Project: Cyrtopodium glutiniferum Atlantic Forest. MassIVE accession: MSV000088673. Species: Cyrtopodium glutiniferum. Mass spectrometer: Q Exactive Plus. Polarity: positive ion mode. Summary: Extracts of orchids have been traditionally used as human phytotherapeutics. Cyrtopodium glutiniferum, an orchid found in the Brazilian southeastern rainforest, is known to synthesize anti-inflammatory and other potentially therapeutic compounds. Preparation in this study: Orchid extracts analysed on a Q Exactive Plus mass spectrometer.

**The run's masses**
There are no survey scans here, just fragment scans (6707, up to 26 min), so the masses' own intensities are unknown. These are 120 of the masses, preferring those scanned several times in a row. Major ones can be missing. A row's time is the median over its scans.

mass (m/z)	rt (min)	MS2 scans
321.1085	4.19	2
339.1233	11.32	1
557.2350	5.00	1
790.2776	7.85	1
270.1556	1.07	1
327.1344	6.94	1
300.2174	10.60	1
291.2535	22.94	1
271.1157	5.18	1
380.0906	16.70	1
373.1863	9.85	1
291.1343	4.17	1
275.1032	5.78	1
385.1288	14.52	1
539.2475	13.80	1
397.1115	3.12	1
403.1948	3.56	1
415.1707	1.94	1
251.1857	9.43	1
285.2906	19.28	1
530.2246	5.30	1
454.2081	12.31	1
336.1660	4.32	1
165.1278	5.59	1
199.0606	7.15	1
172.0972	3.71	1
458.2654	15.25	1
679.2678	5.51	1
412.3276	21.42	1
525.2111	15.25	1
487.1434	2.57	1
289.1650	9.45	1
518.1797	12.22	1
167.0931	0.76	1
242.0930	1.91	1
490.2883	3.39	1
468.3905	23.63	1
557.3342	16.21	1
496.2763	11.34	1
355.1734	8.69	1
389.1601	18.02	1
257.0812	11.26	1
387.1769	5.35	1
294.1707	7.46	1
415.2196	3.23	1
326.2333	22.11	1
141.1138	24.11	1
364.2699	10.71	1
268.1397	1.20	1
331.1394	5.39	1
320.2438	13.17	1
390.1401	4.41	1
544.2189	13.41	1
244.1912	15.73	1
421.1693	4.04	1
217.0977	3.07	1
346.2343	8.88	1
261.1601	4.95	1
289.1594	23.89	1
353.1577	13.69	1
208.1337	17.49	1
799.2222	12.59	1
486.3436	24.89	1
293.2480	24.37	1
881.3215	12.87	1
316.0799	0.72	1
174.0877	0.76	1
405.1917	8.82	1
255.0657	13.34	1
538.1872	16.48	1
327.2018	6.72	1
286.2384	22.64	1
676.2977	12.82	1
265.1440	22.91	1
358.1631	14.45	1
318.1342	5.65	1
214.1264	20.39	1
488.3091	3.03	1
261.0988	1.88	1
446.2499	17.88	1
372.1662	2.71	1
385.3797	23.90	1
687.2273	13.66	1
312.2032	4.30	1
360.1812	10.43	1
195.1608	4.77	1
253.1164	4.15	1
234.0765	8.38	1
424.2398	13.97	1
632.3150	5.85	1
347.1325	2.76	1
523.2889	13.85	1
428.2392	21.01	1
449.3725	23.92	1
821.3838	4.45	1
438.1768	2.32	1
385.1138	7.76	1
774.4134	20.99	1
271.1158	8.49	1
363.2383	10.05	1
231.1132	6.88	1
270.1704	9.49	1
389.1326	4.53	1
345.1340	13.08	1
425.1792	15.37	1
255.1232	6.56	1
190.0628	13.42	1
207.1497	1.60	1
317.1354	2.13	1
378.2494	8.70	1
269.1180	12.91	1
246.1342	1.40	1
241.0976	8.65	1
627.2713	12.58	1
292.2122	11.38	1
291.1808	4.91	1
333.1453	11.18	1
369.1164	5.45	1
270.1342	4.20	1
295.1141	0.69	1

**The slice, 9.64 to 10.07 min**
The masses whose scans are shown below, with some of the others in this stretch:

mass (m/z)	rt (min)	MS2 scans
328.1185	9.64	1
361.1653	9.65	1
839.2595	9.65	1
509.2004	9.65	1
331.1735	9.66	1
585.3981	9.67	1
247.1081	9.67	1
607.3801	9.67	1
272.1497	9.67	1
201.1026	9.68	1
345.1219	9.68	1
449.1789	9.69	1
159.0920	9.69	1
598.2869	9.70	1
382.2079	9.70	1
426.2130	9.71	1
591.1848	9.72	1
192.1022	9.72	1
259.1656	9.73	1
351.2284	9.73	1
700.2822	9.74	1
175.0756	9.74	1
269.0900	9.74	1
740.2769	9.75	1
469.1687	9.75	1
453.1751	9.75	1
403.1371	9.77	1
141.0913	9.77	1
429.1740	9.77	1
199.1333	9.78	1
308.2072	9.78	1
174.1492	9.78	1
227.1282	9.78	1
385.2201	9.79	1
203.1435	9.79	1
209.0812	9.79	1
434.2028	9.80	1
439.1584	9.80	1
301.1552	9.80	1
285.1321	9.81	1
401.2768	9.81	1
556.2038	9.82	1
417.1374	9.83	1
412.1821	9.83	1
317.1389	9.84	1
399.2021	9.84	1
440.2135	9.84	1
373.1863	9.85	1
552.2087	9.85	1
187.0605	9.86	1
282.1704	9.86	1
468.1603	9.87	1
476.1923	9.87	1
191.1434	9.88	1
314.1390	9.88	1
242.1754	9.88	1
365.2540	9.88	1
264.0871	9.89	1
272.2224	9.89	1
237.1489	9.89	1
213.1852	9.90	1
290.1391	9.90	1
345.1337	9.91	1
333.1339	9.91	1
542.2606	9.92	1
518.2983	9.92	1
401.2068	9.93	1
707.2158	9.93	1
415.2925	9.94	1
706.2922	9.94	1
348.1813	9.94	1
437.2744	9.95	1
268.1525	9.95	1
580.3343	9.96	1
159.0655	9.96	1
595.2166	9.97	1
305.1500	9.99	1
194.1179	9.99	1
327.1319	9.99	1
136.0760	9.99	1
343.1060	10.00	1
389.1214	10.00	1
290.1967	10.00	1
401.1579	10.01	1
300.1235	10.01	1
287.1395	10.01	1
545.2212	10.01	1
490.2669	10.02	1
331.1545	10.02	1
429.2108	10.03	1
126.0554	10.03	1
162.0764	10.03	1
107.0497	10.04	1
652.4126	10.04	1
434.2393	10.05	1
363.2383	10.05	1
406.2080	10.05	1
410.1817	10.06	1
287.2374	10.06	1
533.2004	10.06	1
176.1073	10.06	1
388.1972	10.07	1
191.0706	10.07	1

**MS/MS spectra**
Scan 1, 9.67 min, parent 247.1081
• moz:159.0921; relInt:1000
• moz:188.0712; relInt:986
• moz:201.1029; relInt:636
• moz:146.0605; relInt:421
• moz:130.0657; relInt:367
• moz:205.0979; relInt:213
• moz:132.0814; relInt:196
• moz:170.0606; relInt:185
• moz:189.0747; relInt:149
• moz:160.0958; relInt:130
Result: C13H14N2O3, seen as [M+H]+. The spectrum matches N-Acetyltryptophan, CC(O)=NC(Cc1c[nH]c2ccccc12)C(=O)O (MSI level 2).
Assigned peaks:
- m/z 205.0979 C11H13N2O2+ (loss of C2H2O)
- m/z 201.1029 C12H13N2O+ (loss of CH2O2)
- m/z 188.0712 C11H10NO2+ from *C(Cc1c[nH]c2ccccc12)C(=O)O
- m/z 170.0606 C11H8NO+ (loss of C2H7NO2)
- m/z 159.0921 C10H11N2+ tryptophan immonium
- m/z 146.0605 C9H8NO+ (loss of C4H7NO2)
- m/z 132.0814 C9H10N+ from *Cc1c[nH]c2ccccc12
- m/z 130.0657 C9H8N+ indolylmethyl (quinolinium)

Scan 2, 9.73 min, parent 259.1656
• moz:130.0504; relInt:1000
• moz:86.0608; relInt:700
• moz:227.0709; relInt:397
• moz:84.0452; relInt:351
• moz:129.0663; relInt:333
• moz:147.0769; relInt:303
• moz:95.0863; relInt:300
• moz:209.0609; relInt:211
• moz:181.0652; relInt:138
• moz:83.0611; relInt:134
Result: Likely Gln-C7:0, CCCCCCC(=O)NC(CCC(N)=O)C(=O)O or a close isomer (C12H22N2O4, [M+H]+). (p = 0.76). Likely class: Carboxylic acids and derivatives.
Ranked candidates for C12H22N2O4 [M+H]+:
- 4-methylhexanoylglutamine, CCC(C)CCC(=O)NC(CCC(N)=O)C(=O)O: 5%
- Gln-C7:0, CCCCCCC(=O)NC(CCC(N)=O)C(=O)O: 5%
- none of these: 90%
Assigned peaks:
- m/z 147.0769 C5H11N2O3+ (loss of C7H12O)
- m/z 130.0504 C5H8NO3+ (loss of C7H15NO)
- m/z 129.0663 C5H9N2O2+ (loss of C7H14O2)
- m/z 95.0863 C7H11+ (loss of C5H12N2O4)
- m/z 86.0608 C4H8NO+ (loss of C8H15NO3)
- m/z 84.0452 C4H6NO+ (loss of C8H17NO3)
- m/z 83.0611 C4H7N2+ (loss of C8H16O4)

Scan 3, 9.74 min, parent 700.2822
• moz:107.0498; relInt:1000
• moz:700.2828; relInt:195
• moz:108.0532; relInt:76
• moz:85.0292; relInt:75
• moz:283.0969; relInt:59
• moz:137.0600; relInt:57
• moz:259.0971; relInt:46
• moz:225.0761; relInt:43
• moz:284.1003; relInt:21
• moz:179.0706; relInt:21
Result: Ion formula probably C32H46NO16+. (p = 0.64).
Assigned peaks:
- m/z 700.2828 precursor
- m/z 259.0971 C15H15O4+
- m/z 225.0761 C11H13O5+
- m/z 137.0600 C8H9O2+
- m/z 107.0498 C7H7O+
- m/z 85.0292 C4H5O2+

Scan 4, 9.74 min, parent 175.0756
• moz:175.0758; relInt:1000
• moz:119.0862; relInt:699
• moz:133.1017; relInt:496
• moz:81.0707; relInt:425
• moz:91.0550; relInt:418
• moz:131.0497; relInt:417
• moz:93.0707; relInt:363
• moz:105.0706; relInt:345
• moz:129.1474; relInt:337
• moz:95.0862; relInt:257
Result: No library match. No confident formula. Small ions: 119.0862 C9H11+, 105.0706 C8H9+, 95.0862 C7H11+, 93.0707 C7H9+, 91.0550 C7H7+, 81.0707 C6H9+.

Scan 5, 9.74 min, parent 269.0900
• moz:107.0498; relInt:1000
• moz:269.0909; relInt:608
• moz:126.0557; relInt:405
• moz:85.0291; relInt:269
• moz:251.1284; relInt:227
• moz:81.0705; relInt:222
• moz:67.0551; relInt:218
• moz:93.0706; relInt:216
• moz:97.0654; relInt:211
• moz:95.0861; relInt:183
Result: Comes out with scan 1, and together they fit one molecule, C13H14N2O3, as [M+H]+ there and [M+Na]+ here. The ion is then C13H14N2NaO3+.
Assigned peaks:
- m/z 269.0909 precursor
- m/z 126.0557 C6H8NO2+ (loss of C7H6NNaO)
- m/z 107.0498 C7H7O+ (loss of C6H7N2NaO2)
- m/z 97.0654 C6H9O+ (loss of C7H5N2NaO2)
- m/z 95.0861 C7H11+ (loss of C6H3N2NaO3)
- m/z 93.0706 C7H9+ (loss of C6H5N2NaO3)
- m/z 85.0291 C4H5O2+ (loss of C9H9N2NaO)
- m/z 81.0705 C6H9+ (loss of C7H5N2NaO3)
- m/z 67.0551 C5H7+

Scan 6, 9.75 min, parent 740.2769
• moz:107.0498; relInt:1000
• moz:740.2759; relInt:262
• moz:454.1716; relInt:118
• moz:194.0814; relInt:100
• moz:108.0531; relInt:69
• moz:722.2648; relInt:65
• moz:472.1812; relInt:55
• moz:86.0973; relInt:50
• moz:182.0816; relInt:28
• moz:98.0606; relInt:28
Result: Ion formula probably C34H46NO17+. (p = 0.65).
Assigned peaks:
- m/z 740.2759 precursor
- m/z 454.1716 C18H30O13+•
- m/z 194.0814 C10H12NO3+
- m/z 107.0498 C7H7O+
- m/z 86.0973 C5H12N+

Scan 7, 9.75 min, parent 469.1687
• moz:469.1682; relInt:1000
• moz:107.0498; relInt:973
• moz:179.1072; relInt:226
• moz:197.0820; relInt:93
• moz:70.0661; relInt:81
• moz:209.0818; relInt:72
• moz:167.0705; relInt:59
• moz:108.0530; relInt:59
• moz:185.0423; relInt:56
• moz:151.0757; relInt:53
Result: C20H30NaO11+; most likely C20H30O11 as [M+Na]+. No structure assigned. (p = 0.85).
Ranked candidates for C20H30O11 [M+Na]+:
- COc1cc(C=CCO)cc(OC)c1OC(CO)COC1OC(CO)C(O)C(O)C1O: 26%
- none of these: 74%
Assigned peaks:
- m/z 469.1682 precursor
- m/z 209.0818 C11H13O4+
- m/z 197.0820 C10H13O4+
- m/z 185.0423 C6H10NaO5+
- m/z 179.1072 C11H15O2+
- m/z 167.0705 C9H11O3+
- m/z 151.0757 C9H11O2+
- m/z 107.0498 C7H7O+

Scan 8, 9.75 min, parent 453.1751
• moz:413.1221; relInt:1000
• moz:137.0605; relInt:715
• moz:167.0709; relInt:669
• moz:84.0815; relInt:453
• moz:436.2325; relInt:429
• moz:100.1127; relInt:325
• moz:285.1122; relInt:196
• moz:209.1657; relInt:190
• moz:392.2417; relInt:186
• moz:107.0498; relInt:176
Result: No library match. No confident formula. Small ions: 137.0605 C8H9O2+, 107.0498 C7H7O+, 100.1127 C6H14N+, 84.0815 C5H10N+.

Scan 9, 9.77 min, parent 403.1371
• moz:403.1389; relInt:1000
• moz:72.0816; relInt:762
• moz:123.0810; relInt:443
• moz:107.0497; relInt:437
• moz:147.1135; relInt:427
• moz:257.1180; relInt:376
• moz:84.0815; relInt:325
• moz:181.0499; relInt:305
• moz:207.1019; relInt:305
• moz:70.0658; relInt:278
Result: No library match. No confident formula. Small ions: 147.1135 C6H15N2O2+, 123.0810 C8H11O+, 107.0497 C7H7O+, 84.0815 C5H10N+, 72.0816 C4H10N+, 70.0658 C4H8N+.

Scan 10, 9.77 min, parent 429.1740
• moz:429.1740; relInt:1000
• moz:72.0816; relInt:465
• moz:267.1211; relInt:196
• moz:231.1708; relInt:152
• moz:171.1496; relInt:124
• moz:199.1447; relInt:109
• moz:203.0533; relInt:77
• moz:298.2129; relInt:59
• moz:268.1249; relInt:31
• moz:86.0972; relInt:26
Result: Ion formula probably C18H30NaO10+. The call may need more than this one scan.

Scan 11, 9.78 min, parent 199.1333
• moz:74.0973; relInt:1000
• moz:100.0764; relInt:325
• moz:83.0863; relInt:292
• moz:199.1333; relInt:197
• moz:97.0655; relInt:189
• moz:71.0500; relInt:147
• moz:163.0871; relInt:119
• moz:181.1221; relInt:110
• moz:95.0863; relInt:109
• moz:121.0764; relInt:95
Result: C11H19O3+; most likely C11H18O3 as [M+H]+. No structure assigned.

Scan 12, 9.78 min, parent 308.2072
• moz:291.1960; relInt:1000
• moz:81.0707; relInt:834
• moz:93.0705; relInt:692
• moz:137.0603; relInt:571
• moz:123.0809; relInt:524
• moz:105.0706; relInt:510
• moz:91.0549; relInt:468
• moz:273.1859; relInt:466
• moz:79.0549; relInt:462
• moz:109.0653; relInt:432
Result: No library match. No confident formula. Small ions: 105.0706 C8H9+, 93.0705 C7H9+, 91.0549 C7H7+, 81.0707 C6H9+, 79.0549 C6H7+.

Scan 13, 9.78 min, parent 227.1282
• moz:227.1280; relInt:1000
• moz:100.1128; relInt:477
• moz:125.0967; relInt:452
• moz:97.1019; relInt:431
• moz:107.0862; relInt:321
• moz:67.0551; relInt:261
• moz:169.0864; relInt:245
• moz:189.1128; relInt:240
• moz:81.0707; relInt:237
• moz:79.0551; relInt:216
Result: C12H19O4+; most likely C12H18O4 as [M+H]+. No structure assigned. (p = 0.80).
Assigned peaks:
- m/z 227.1280 precursor
- m/z 189.1128 C9H17O4+ (loss of C3H2)
- m/z 169.0864 C9H13O3+ (loss of C3H6O)
- m/z 125.0967 C8H13O+ (loss of C4H6O3)
- m/z 107.0862 C8H11+ (loss of C4H8O4)
- m/z 97.1019 C7H13+ (loss of C5H6O4)
- m/z 81.0707 C6H9+ (loss of C6H10O4)
- m/z 79.0551 C6H7+ (loss of C6H12O4)
- m/z 67.0551 C5H7+ (loss of C7H12O4)

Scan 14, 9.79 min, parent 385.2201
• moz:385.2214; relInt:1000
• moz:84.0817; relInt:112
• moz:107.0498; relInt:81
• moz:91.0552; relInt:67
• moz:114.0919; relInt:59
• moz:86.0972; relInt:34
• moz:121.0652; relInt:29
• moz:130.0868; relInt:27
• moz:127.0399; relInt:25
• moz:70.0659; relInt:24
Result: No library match. No confident formula. Small ions: 130.0868 C6H12NO2+, 127.0399 C6H7O3+, 121.0652 C8H9O+, 114.0919 C6H12NO+, 107.0498 C7H7O+, 91.0552 C7H7+, 86.0972 C5H12N+, 70.0659 C4H8N+.

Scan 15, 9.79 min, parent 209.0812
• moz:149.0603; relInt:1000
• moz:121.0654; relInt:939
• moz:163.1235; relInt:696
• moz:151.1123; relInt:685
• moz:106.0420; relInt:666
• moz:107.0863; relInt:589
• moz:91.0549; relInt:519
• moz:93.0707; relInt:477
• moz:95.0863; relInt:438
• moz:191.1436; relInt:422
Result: Ion formula C11H13O4+; adduct and structure open. (p = 1.00).
Ranked candidates for C11H14O5 [M+H-H2O]+:
- Genipin, COC(=O)C1=COC(O)C2C(CO)=CCC12: 15%
- none of these: 85%
Assigned peaks:
- m/z 149.0603 C9H9O2+ (loss of C2H4O2)
- m/z 121.0654 C8H9O+ (loss of C3H4O3)
- m/z 107.0863 C8H11+ (loss of C3H2O4)
- m/z 106.0420 C7H6O+•
- m/z 95.0863 C7H11+ (loss of C4H2O4)
- m/z 93.0707 C7H9+ (loss of C4H4O4)
- m/z 91.0549 C7H7+ (loss of C4H6O4)

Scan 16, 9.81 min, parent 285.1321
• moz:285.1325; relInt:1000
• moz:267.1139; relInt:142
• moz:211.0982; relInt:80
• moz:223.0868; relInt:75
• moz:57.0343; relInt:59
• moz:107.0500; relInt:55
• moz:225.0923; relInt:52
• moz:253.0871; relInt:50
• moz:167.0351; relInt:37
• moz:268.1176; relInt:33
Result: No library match. No confident formula. Small ions: 107.0500 C7H7O+.

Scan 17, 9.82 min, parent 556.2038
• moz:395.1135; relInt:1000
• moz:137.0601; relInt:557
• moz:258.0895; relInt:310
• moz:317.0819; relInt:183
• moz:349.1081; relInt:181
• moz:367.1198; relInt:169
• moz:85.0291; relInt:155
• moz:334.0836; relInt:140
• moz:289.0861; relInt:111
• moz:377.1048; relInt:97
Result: C25H34NO13+; most likely C25H30O13 as [M+NH4]+. No structure assigned.

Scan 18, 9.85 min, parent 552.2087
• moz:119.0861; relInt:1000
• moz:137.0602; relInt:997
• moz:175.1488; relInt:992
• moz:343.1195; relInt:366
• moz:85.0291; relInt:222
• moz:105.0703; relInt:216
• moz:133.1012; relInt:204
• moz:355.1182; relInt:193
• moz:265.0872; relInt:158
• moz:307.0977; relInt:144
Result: C26H34NO12+; most likely C26H30O12 as [M+NH4]+. No structure assigned. (p = 0.99).
Assigned peaks:
- m/z 343.1195 C19H19O6+
- m/z 265.0872 C17H13O3+
- m/z 175.1488 C13H19+
- m/z 137.0602 C8H9O2+
- m/z 133.1012 C10H13+
- m/z 119.0861 C9H11+
- m/z 105.0703 C8H9+
- m/z 85.0291 C4H5O2+

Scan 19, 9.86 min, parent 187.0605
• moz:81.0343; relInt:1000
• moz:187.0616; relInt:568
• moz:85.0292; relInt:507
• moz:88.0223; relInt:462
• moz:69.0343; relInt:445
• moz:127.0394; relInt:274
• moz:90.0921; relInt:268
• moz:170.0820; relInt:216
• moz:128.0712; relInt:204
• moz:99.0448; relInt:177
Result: Ion formula C8H11O5+; adduct and structure open. (p = 0.94).
Ranked candidates for C8H12O6 [M+H-H2O]+:
- CC(=O)OC1C(O)C2COC(O2)C1O: 13%
- CC(=O)OC1C2OCC(O2)C(O)C1O: 12%
- none of these: 75%
Assigned peaks:
- m/z 187.0616 precursor
- m/z 127.0394 C6H7O3+ (loss of C2H4O2)
- m/z 99.0448 C5H7O2+ (loss of C3H4O3)
- m/z 85.0292 C4H5O2+ (loss of C4H6O3)
- m/z 81.0343 C5H5O+ (loss of C3H6O4)
- m/z 69.0343 C4H5O+ (loss of C4H6O4)

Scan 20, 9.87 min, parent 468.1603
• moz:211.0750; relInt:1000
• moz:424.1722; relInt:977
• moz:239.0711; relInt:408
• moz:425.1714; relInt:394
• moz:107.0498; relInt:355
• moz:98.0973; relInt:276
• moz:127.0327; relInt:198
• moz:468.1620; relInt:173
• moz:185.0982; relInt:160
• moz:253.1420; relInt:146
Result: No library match. No confident formula. Precursor loses CO2 to 424.1722. Small ions: 107.0498 C7H7O+, 98.0973 C6H12N+.

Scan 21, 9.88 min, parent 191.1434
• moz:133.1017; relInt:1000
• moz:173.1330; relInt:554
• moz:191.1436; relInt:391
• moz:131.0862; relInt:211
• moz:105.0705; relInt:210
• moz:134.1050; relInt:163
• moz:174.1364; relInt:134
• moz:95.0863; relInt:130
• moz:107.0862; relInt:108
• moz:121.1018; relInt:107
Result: Ion formula C13H19O+; adduct and structure open. (p = 1.00).
Assigned peaks:
- m/z 191.1436 precursor
- m/z 173.1330 C13H17+ (loss of H2O)
- m/z 133.1017 C10H13+ (loss of C3H6O)
- m/z 131.0862 C10H11+ (loss of C3H8O)
- m/z 121.1018 C9H13+ (loss of C4H6O)
- m/z 107.0862 C8H11+ (loss of C5H8O)
- m/z 105.0705 C8H9+ (loss of C5H10O)
- m/z 95.0863 C7H11+ (loss of C6H8O)

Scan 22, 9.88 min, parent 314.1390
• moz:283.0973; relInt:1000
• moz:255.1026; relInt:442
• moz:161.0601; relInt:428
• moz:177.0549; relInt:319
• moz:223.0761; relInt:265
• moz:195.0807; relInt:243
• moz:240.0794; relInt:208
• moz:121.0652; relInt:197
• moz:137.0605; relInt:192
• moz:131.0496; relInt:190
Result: Ion formula C18H20NO4+; adduct and structure open. (p = 0.97).
Assigned peaks:
- m/z 283.0973 C17H15O4+ (loss of CH5N)
- m/z 255.1026 C16H15O3+ (loss of C2H5NO)
- m/z 240.0794 C15H12O3+•
- m/z 223.0761 C15H11O2+ (loss of C3H9NO2)
- m/z 195.0807 C14H11O+ (loss of C4H9NO3)
- m/z 177.0549 C10H9O3+ (loss of C8H11NO)
- m/z 161.0601 C10H9O2+ (loss of C8H11NO2)
- m/z 137.0605 C8H9O2+ (loss of C10H11NO2)
- m/z 131.0496 C9H7O+ (loss of C9H13NO3)
- m/z 121.0652 C8H9O+ (loss of C10H11NO3)

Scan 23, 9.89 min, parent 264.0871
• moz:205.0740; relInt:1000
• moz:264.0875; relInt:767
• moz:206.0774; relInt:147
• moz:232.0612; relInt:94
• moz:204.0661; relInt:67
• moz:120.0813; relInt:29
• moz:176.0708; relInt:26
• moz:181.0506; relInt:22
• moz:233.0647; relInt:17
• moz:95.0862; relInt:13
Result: Ion formula probably C13H14NO5+. (p = 0.58).
Assigned peaks:
- m/z 264.0875 precursor
- m/z 232.0612 C12H10NO4+ (loss of CH4O)
- m/z 205.0740 C11H11NO3+•
- m/z 204.0661 C11H10NO3+ (loss of C2H4O2)

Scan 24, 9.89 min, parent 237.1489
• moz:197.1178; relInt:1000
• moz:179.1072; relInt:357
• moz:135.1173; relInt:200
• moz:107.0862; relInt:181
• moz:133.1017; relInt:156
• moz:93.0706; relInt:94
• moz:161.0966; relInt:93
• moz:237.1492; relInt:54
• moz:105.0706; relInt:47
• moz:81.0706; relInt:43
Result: Ion formula C14H21O3+; adduct and structure open. (p = 1.00).
Assigned peaks:
- m/z 237.1492 precursor
- m/z 197.1178 C11H17O3+ (loss of C3H4)
- m/z 179.1072 C11H15O2+ (loss of C3H6O)
- m/z 161.0966 C11H13O+ (loss of C3H8O2)
- m/z 135.1173 C10H15+ (loss of C4H6O3)
- m/z 133.1017 C10H13+ (loss of C4H8O3)
- m/z 107.0862 C8H11+ (loss of C6H10O3)
- m/z 105.0706 C8H9+ (loss of C6H12O3)
- m/z 93.0706 C7H9+ (loss of C7H12O3)
- m/z 81.0706 C6H9+ (loss of C8H12O3)

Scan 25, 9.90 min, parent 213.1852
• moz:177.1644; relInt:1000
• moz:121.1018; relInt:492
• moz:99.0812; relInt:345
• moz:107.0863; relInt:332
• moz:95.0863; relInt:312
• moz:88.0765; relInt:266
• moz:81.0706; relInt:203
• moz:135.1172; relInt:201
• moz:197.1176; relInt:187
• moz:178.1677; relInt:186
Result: Ion formula C13H25O2+; adduct and structure open. (p = 1.00).
Assigned peaks:
- m/z 177.1644 C13H21+ (loss of 2 H2O)
- m/z 135.1172 C10H15+
- m/z 107.0863 C8H11+
- m/z 99.0812 C6H11O+ (loss of C7H14O)
- m/z 95.0863 C7H11+ (loss of C6H14O2)
- m/z 81.0706 C6H9+ (loss of C7H16O2)

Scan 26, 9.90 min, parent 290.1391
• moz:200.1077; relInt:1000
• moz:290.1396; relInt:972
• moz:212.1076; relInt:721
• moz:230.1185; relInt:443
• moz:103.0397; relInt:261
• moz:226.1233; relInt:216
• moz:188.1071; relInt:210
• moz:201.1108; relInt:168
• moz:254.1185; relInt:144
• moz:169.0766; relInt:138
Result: Ion formula C16H20NO4+; adduct and structure open. (p = 0.98).
Assigned peaks:
- m/z 290.1396 precursor
- m/z 254.1185 C16H16NO2+ (loss of 2 H2O)
- m/z 230.1185 C14H16NO2+ (loss of C2H4O2)
- m/z 226.1233 C15H16NO+ (loss of CH2O2 + H2O)
- m/z 212.1076 C14H14NO+ (loss of C2H6O3)
- m/z 200.1077 C13H14NO+ (loss of C3H6O3)
- m/z 188.1071 C12H14NO+ (loss of C4H6O3)
- m/z 103.0397 C4H7O3+ (loss of C12H13NO)

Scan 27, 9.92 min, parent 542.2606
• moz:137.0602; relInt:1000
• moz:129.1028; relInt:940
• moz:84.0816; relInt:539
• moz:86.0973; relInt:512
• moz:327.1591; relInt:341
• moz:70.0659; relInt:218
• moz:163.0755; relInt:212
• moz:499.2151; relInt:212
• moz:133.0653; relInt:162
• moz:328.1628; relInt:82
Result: Ion formula C26H40NO11+; adduct and structure open. (p = 0.90).
Assigned peaks:
- m/z 163.0755 C10H11O2+
- m/z 137.0602 C8H9O2+
- m/z 133.0653 C9H9O+

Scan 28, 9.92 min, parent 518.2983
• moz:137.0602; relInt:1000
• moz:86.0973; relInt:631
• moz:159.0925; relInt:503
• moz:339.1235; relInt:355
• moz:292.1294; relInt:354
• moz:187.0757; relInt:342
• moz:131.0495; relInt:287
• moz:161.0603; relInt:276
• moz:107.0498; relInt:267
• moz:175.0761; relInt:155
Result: C26H40N5O6+; most likely C26H39N5O6 as [M+H]+. No structure assigned. (p = 0.91). Likely class: Polypeptides.
Assigned peaks:
- m/z 187.0757 C12H11O2+
- m/z 175.0761 C11H11O2+
- m/z 161.0603 C10H9O2+
- m/z 159.0925 C10H11N2+
- m/z 137.0602 C8H9O2+
- m/z 131.0495 C9H7O+
- m/z 107.0498 C7H7O+
- m/z 86.0973 C5H12N+

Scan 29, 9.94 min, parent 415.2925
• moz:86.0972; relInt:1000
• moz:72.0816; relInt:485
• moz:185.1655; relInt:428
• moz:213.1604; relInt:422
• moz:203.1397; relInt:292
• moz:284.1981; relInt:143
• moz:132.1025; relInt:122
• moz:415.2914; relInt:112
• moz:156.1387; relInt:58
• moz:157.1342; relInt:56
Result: C20H39N4O5+; most likely C20H38N4O5 as [M+H]+. No structure assigned. (p = 0.98). Likely class: Polypeptides.
Assigned peaks:
- m/z 415.2914 precursor
- m/z 284.1981 C14H26N3O3+ (loss of C6H13NO2)
- m/z 213.1604 C11H21N2O2+
- m/z 203.1397 C9H19N2O3+
- m/z 185.1655 C10H21N2O+
- m/z 157.1342 C8H17N2O+
- m/z 156.1387 C9H18NO+
- m/z 132.1025 C6H14NO2+
- m/z 86.0972 C5H12N+
- m/z 72.0816 C4H10N+

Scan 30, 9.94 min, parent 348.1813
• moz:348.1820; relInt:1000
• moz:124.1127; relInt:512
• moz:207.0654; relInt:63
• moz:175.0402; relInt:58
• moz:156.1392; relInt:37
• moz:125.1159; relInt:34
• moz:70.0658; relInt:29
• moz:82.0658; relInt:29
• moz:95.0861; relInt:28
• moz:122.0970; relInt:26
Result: C19H26NO5+; most likely C19H25NO5 as [M+H]+. No structure assigned. (p = 0.97). Likely class: Cinnamic acids and derivatives.
Ranked candidates for C19H25NO5 [M+H]+:
- COc1cc(C=CC(=O)OCC2CCN3CCCC23)cc(OC)c1O (in silico): 16%
- none of these: 84%
Assigned peaks:
- m/z 348.1820 precursor
- m/z 207.0654 C11H11O4+ (loss of C8H15NO)
- m/z 175.0402 C10H7O3+ (loss of C9H19NO2)
- m/z 156.1392 C9H18NO+ (loss of C10H8O4)
- m/z 124.1127 C8H14N+
- m/z 122.0970 C8H12N+
- m/z 95.0861 C7H11+
- m/z 82.0658 C5H8N+
- m/z 70.0658 C4H8N+

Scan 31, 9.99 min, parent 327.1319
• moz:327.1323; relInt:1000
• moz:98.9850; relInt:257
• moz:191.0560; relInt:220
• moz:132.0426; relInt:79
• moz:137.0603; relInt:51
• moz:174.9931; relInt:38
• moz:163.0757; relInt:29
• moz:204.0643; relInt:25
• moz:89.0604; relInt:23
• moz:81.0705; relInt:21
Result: Ion formula probably C16H20N2NaO4+. (p = 0.65).
Ranked candidates for C16H20N2O4 [M+Na]+:
- Tomaymycin, CC=C1CC2C(OC)Nc3cc(O)c(OC)cc3C(=O)N2C1: 22%
- none of these: 78%
Assigned peaks:
- m/z 327.1323 precursor
- m/z 204.0643 C9H11NNaO3+ (loss of C7H9NO)
- m/z 191.0560 C8H10NNaO3+•
- m/z 163.0757 C10H11O2+ (loss of C6H9N2NaO2)
- m/z 137.0603 C8H9O2+ (loss of C8H11N2NaO2)
- m/z 132.0426 C6H7NNaO+ (loss of C10H13NO3)
- m/z 81.0705 C6H9+

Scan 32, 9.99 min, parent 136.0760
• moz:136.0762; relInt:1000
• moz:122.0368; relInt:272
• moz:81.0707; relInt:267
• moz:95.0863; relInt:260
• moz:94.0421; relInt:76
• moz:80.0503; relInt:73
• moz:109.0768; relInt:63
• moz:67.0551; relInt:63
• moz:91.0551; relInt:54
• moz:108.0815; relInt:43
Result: Ion formula C8H10NO+; adduct and structure open. (p = 1.00).
Assigned peaks:
- m/z 136.0762 precursor
- m/z 108.0815 C7H10N+ (loss of CO)
- m/z 94.0421 C6H6O+•
- m/z 91.0551 C7H7+ (loss of CH3NO)
- m/z 81.0707 C6H9+ (loss of C2HNO)
- m/z 80.0503 C5H6N+ (loss of C3H4O)
- m/z 67.0551 C5H7+ (loss of C3H3NO)

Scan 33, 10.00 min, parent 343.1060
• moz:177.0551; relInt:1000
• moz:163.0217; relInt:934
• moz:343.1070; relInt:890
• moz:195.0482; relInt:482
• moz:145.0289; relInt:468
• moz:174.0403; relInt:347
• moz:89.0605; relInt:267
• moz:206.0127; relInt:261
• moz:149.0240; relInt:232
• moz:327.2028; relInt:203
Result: C16H20KN2O4+; most likely C16H20N2O4 as [M+K]+. No structure assigned. Another ion of the same compound would help confirm this. (p = 0.83).
Assigned peaks:
- m/z 343.1070 precursor
- m/z 177.0551 C10H9O3+ (loss of C6H11KN2O)
- m/z 149.0240 C8H5O3+ (loss of C8H15KN2O)
- m/z 145.0289 C9H5O2+ (loss of C7H15KN2O2)

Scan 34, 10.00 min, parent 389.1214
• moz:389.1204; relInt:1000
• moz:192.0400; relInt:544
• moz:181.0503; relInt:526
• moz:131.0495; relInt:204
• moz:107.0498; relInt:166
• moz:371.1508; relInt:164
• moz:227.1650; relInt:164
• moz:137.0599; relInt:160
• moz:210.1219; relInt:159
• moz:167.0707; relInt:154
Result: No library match. No confident formula. Small ions: 131.0495 C9H7O+, 107.0498 C7H7O+.

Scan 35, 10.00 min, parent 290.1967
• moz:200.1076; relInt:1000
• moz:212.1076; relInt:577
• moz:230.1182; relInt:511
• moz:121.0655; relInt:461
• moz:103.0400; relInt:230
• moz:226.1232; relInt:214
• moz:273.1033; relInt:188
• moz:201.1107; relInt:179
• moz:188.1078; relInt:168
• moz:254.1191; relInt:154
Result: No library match. No confident formula. Small ions: 103.0400 C4H7O3+.

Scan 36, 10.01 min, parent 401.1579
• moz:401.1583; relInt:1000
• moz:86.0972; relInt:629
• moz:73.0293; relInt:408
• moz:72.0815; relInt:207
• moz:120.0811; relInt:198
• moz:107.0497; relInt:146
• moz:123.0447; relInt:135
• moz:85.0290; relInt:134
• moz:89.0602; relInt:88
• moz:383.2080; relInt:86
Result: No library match. No confident formula. Small ions: 123.0447 C7H7O2+, 120.0811 C8H10N+, 107.0497 C7H7O+, 89.0602 C4H9O2+, 86.0972 C5H12N+, 85.0290 C4H5O2+, 73.0293 C3H5O2+, 72.0815 C4H10N+.

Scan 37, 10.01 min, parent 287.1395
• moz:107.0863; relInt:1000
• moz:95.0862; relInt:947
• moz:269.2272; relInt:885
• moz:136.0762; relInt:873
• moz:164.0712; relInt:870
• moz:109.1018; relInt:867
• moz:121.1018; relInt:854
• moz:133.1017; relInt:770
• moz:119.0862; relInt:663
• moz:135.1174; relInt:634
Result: Ion formula C16H19N2O3+; adduct and structure open. A better scan would help confirm this. (p = 0.97).
Assigned peaks:
- m/z 164.0712 C9H10NO2+ (loss of C7H9NO)
- m/z 136.0762 C8H10NO+ (loss of C8H9NO2)
- m/z 135.1174 C10H15+ (loss of C6H4N2O3)
- m/z 133.1017 C10H13+ (loss of C6H6N2O3)
- m/z 121.1018 C9H13+ (loss of C7H6N2O3)
- m/z 119.0862 C9H11+ (loss of C7H8N2O3)
- m/z 109.1018 C8H13+ (loss of C8H6N2O3)
- m/z 107.0863 C8H11+ (loss of C8H8N2O3)
- m/z 95.0862 C7H11+ (loss of C9H8N2O3)

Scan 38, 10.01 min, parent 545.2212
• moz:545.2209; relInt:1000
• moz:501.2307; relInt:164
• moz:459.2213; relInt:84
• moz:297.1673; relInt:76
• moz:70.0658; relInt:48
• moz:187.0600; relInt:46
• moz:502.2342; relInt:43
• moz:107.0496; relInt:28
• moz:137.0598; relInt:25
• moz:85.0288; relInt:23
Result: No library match. No confident formula. Precursor loses C3H2O3 to 459.2213. Small ions: 107.0496 C7H7O+, 85.0288 C4H5O2+, 70.0658 C4H8N+.

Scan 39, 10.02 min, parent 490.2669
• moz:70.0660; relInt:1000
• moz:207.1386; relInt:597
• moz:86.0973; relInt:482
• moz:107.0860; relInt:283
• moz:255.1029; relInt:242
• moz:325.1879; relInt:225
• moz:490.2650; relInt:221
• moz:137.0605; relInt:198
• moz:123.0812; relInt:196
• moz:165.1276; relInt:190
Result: Ion formula probably C24H36N5O6+. The call may need more than this one scan. (p = 0.56).
Ranked candidates for C24H35N5O6 [M+H]+:
- CC(C)C(NC(=O)C(Cc1ccccc1)NC(=O)C1CCCN1)C(=O)NC(CCC(N)=O)C(=O)O (in silico): 12%
- none of these: 88%
Assigned peaks:
- m/z 490.2650 precursor
- m/z 255.1029 C16H15O3+
- m/z 207.1386 C13H19O2+
- m/z 165.1276 C11H17O+
- m/z 137.0605 C8H9O2+
- m/z 123.0812 C8H11O+
- m/z 107.0860 C8H11+
- m/z 86.0973 C5H12N+
- m/z 70.0660 C4H8N+

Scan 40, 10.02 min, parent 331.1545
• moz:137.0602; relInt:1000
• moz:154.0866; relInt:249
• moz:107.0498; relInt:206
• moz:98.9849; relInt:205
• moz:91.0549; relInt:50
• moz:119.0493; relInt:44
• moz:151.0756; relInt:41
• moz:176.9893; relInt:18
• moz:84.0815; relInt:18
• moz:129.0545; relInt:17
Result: Ion formula probably C19H23O5+. Another ion of the same compound would help confirm this. (p = 0.88).
Assigned peaks:
- m/z 151.0756 C9H11O2+ (loss of C10H12O3)
- m/z 137.0602 C8H9O2+ (loss of C11H14O3)
- m/z 119.0493 C8H7O+
- m/z 107.0498 C7H7O+
- m/z 91.0549 C7H7+

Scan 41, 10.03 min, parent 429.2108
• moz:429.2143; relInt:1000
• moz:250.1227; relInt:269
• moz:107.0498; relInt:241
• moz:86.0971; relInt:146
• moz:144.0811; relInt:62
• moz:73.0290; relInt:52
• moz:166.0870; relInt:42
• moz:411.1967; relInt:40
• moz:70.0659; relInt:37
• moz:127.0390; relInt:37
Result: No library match. No confident formula. Small ions: 144.0811 C10H10N+, 107.0498 C7H7O+, 86.0971 C5H12N+, 73.0290 C3H5O2+, 70.0659 C4H8N+.

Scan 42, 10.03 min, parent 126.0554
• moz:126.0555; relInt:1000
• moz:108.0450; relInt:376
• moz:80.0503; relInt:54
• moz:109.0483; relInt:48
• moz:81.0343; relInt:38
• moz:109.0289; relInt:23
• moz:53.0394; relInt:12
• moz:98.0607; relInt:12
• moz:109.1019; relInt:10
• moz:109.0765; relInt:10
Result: Ion formula C6H8NO2+; adduct and structure open. (p = 1.00). Likely class: Phenols.
Assigned peaks:
- m/z 126.0555 precursor
- m/z 109.0289 C6H5O2+ (loss of NH3)
- m/z 108.0450 C6H6NO+ (loss of H2O)
- m/z 81.0343 C5H5O+ (loss of CH3NO)
- m/z 80.0503 C5H6N+ (loss of CH2O2)

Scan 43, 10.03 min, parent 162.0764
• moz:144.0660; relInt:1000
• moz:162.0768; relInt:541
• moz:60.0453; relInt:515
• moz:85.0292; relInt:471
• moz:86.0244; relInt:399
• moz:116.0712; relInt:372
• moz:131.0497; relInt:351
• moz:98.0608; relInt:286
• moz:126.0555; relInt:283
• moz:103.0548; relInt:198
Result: Ion formula C6H12NO4+; adduct and structure open. (p = 1.00).
Ranked candidates:
- 2-amino-3,4,5,6-tetrahydroxyhexanal, NC(C=O)C(O)C(O)C(O)CO as [M+H-H2O]+: 11%
- Glucosamine, NC1C(O)OC(CO)C(O)C1O as [M+H-H2O]+: 5%
- 3-amino-2,3-dideoxy-scyllo-inosose, NC1CC(=O)C(O)C(O)C1O as [M+H]+: 3%
- none of these: 81%
Assigned peaks:
- m/z 162.0768 precursor
- m/z 144.0660 C6H10NO3+ (loss of H2O)
- m/z 126.0555 C6H8NO2+ (loss of 2 H2O)
- m/z 116.0712 C5H10NO2+ (loss of CH2O2)
- m/z 98.0608 C5H8NO+ (loss of CH2O2 + H2O)
- m/z 86.0244 C3H4NO2+ (loss of C3H8O2)
- m/z 85.0292 C4H5O2+ (loss of C2H7NO2)
- m/z 60.0453 C2H6NO+ (loss of C4H6O3)

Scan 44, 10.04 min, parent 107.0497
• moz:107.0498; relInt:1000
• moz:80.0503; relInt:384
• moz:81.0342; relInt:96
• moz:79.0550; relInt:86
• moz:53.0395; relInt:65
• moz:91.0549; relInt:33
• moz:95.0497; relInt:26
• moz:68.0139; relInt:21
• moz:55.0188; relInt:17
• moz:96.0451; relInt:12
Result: Ion formula C7H7O+; adduct and structure open.

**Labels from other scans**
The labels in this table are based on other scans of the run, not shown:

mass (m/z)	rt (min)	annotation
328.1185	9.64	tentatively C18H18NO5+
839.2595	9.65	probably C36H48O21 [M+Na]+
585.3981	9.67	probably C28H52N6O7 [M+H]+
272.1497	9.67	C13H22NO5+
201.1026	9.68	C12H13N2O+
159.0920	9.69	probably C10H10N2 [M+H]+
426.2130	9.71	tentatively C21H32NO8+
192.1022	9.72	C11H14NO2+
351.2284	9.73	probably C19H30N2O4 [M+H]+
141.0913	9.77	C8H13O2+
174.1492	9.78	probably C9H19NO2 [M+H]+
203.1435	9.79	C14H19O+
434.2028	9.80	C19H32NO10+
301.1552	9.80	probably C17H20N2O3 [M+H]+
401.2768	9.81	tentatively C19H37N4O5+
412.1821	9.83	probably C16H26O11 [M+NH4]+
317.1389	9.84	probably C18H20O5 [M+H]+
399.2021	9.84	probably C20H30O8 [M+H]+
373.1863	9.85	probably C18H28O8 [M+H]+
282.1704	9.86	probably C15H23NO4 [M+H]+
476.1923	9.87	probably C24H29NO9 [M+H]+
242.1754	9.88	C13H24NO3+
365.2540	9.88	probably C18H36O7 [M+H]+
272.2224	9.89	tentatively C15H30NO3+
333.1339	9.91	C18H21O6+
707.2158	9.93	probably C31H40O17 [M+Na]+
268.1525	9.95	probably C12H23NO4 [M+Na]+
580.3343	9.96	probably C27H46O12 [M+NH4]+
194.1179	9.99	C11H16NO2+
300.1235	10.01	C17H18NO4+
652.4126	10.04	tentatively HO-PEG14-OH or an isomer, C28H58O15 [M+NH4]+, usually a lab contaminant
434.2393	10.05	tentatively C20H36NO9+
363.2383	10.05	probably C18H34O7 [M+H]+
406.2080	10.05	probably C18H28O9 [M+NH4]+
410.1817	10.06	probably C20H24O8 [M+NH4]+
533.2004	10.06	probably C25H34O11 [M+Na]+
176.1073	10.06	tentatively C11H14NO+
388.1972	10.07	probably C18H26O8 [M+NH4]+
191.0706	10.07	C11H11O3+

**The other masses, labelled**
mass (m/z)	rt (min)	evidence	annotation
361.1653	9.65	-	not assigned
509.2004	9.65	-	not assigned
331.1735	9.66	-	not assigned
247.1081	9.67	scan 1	putatively N-Acetyltryptophan, C13H14N2O3 [M+H]+
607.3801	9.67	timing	probably [M+Na]+ of the molecule that gives 585.3981 (C28H52N6O7)
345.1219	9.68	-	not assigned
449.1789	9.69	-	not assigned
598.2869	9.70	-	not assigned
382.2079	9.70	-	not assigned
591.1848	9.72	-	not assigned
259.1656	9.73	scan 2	likely Gln-C7:0 or an isomer, C12H22N2O4 [M+H]+
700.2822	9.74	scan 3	tentatively C32H46NO16+
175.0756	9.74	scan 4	not assigned
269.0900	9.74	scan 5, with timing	probably [M+Na]+ of the molecule that gives 247.1081 (putatively N-Acetyltryptophan)
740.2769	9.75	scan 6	tentatively C34H46NO17+
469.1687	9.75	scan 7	probably C20H30O11 [M+Na]+
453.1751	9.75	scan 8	not assigned
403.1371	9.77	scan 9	not assigned
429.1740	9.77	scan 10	tentatively C18H30NaO10+
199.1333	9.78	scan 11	probably C11H18O3 [M+H]+
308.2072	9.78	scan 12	not assigned
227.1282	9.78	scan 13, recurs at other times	probably C12H18O4 [M+H]+ (perhaps background, or a peak's tail)
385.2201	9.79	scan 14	not assigned
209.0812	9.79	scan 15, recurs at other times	C11H13O4+ (perhaps background, or a peak's tail)
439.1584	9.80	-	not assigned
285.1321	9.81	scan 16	not assigned
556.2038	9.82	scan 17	probably C25H30O13 [M+NH4]+
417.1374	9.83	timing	probably [M+Na]+ of the molecule that gives 412.1821 (C16H26O11)
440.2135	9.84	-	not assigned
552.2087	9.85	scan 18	probably C26H30O12 [M+NH4]+
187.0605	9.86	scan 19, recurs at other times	C8H11O5+ (perhaps background, or a peak's tail)
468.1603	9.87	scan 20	not assigned
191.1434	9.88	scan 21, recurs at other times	C13H19O+ (perhaps background, or a peak's tail)
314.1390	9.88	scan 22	C18H20NO4+
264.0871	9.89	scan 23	tentatively C13H14NO5+
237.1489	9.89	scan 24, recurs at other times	C14H21O3+ (perhaps background, or a peak's tail)
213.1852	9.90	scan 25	C13H25O2+
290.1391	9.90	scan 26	C16H20NO4+
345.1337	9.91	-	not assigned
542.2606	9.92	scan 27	C26H40NO11+
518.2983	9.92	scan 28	probably C26H39N5O6 [M+H]+
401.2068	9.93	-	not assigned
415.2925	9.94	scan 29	probably C20H38N4O5 [M+H]+
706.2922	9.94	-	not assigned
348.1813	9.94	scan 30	probably C19H25NO5 [M+H]+
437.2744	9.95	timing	probably [M+Na]+ of the molecule that gives 415.2925 (C20H38N4O5)
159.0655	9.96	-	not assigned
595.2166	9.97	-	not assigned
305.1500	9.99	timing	probably [M+H]+ of the molecule that gives 343.1060 (C16H20N2O4)
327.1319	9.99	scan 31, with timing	probably [M+Na]+ of the molecule that gives 343.1060 (C16H20N2O4)
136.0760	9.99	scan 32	C8H10NO+
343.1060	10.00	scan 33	probably C16H20N2O4 [M+K]+
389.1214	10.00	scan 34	not assigned
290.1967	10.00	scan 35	not assigned
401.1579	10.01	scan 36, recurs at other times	not assigned (perhaps background, or a peak's tail)
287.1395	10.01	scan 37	probably C16H19N2O3+
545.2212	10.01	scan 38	not assigned
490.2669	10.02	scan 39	tentatively C24H36N5O6+
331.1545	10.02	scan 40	tentatively C19H23O5+
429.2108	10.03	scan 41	not assigned
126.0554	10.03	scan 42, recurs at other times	C6H8NO2+ (perhaps background, or a peak's tail)
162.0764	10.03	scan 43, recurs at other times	C6H12NO4+ (perhaps background, or a peak's tail)
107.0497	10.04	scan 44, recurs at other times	probably C7H7O+ (perhaps background, or a peak's tail)
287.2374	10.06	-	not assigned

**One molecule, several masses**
- At 9.67 min, 2 masses probably come from one molecule, C28H52N6O7: 585.3981 [M+H]+ and 607.3801 [M+Na]+.
- At 9.67 min, 2 masses probably come from one molecule, putatively N-Acetyltryptophan (C13H14N2O3): 247.1081 [M+H]+ and 269.0900 [M+Na]+.
- At 9.83 min, 2 masses probably come from one molecule, C16H26O11: 412.1821 [M+NH4]+ and 417.1374 [M+Na]+.
- At 9.94 min, 2 masses probably come from one molecule, C20H38N4O5: 415.2925 [M+H]+ and 437.2744 [M+Na]+.
- At 10.00 min, 3 masses probably come from one molecule, C16H20N2O4: 343.1060 [M+K]+, 305.1500 [M+H]+ and 327.1319 [M+Na]+.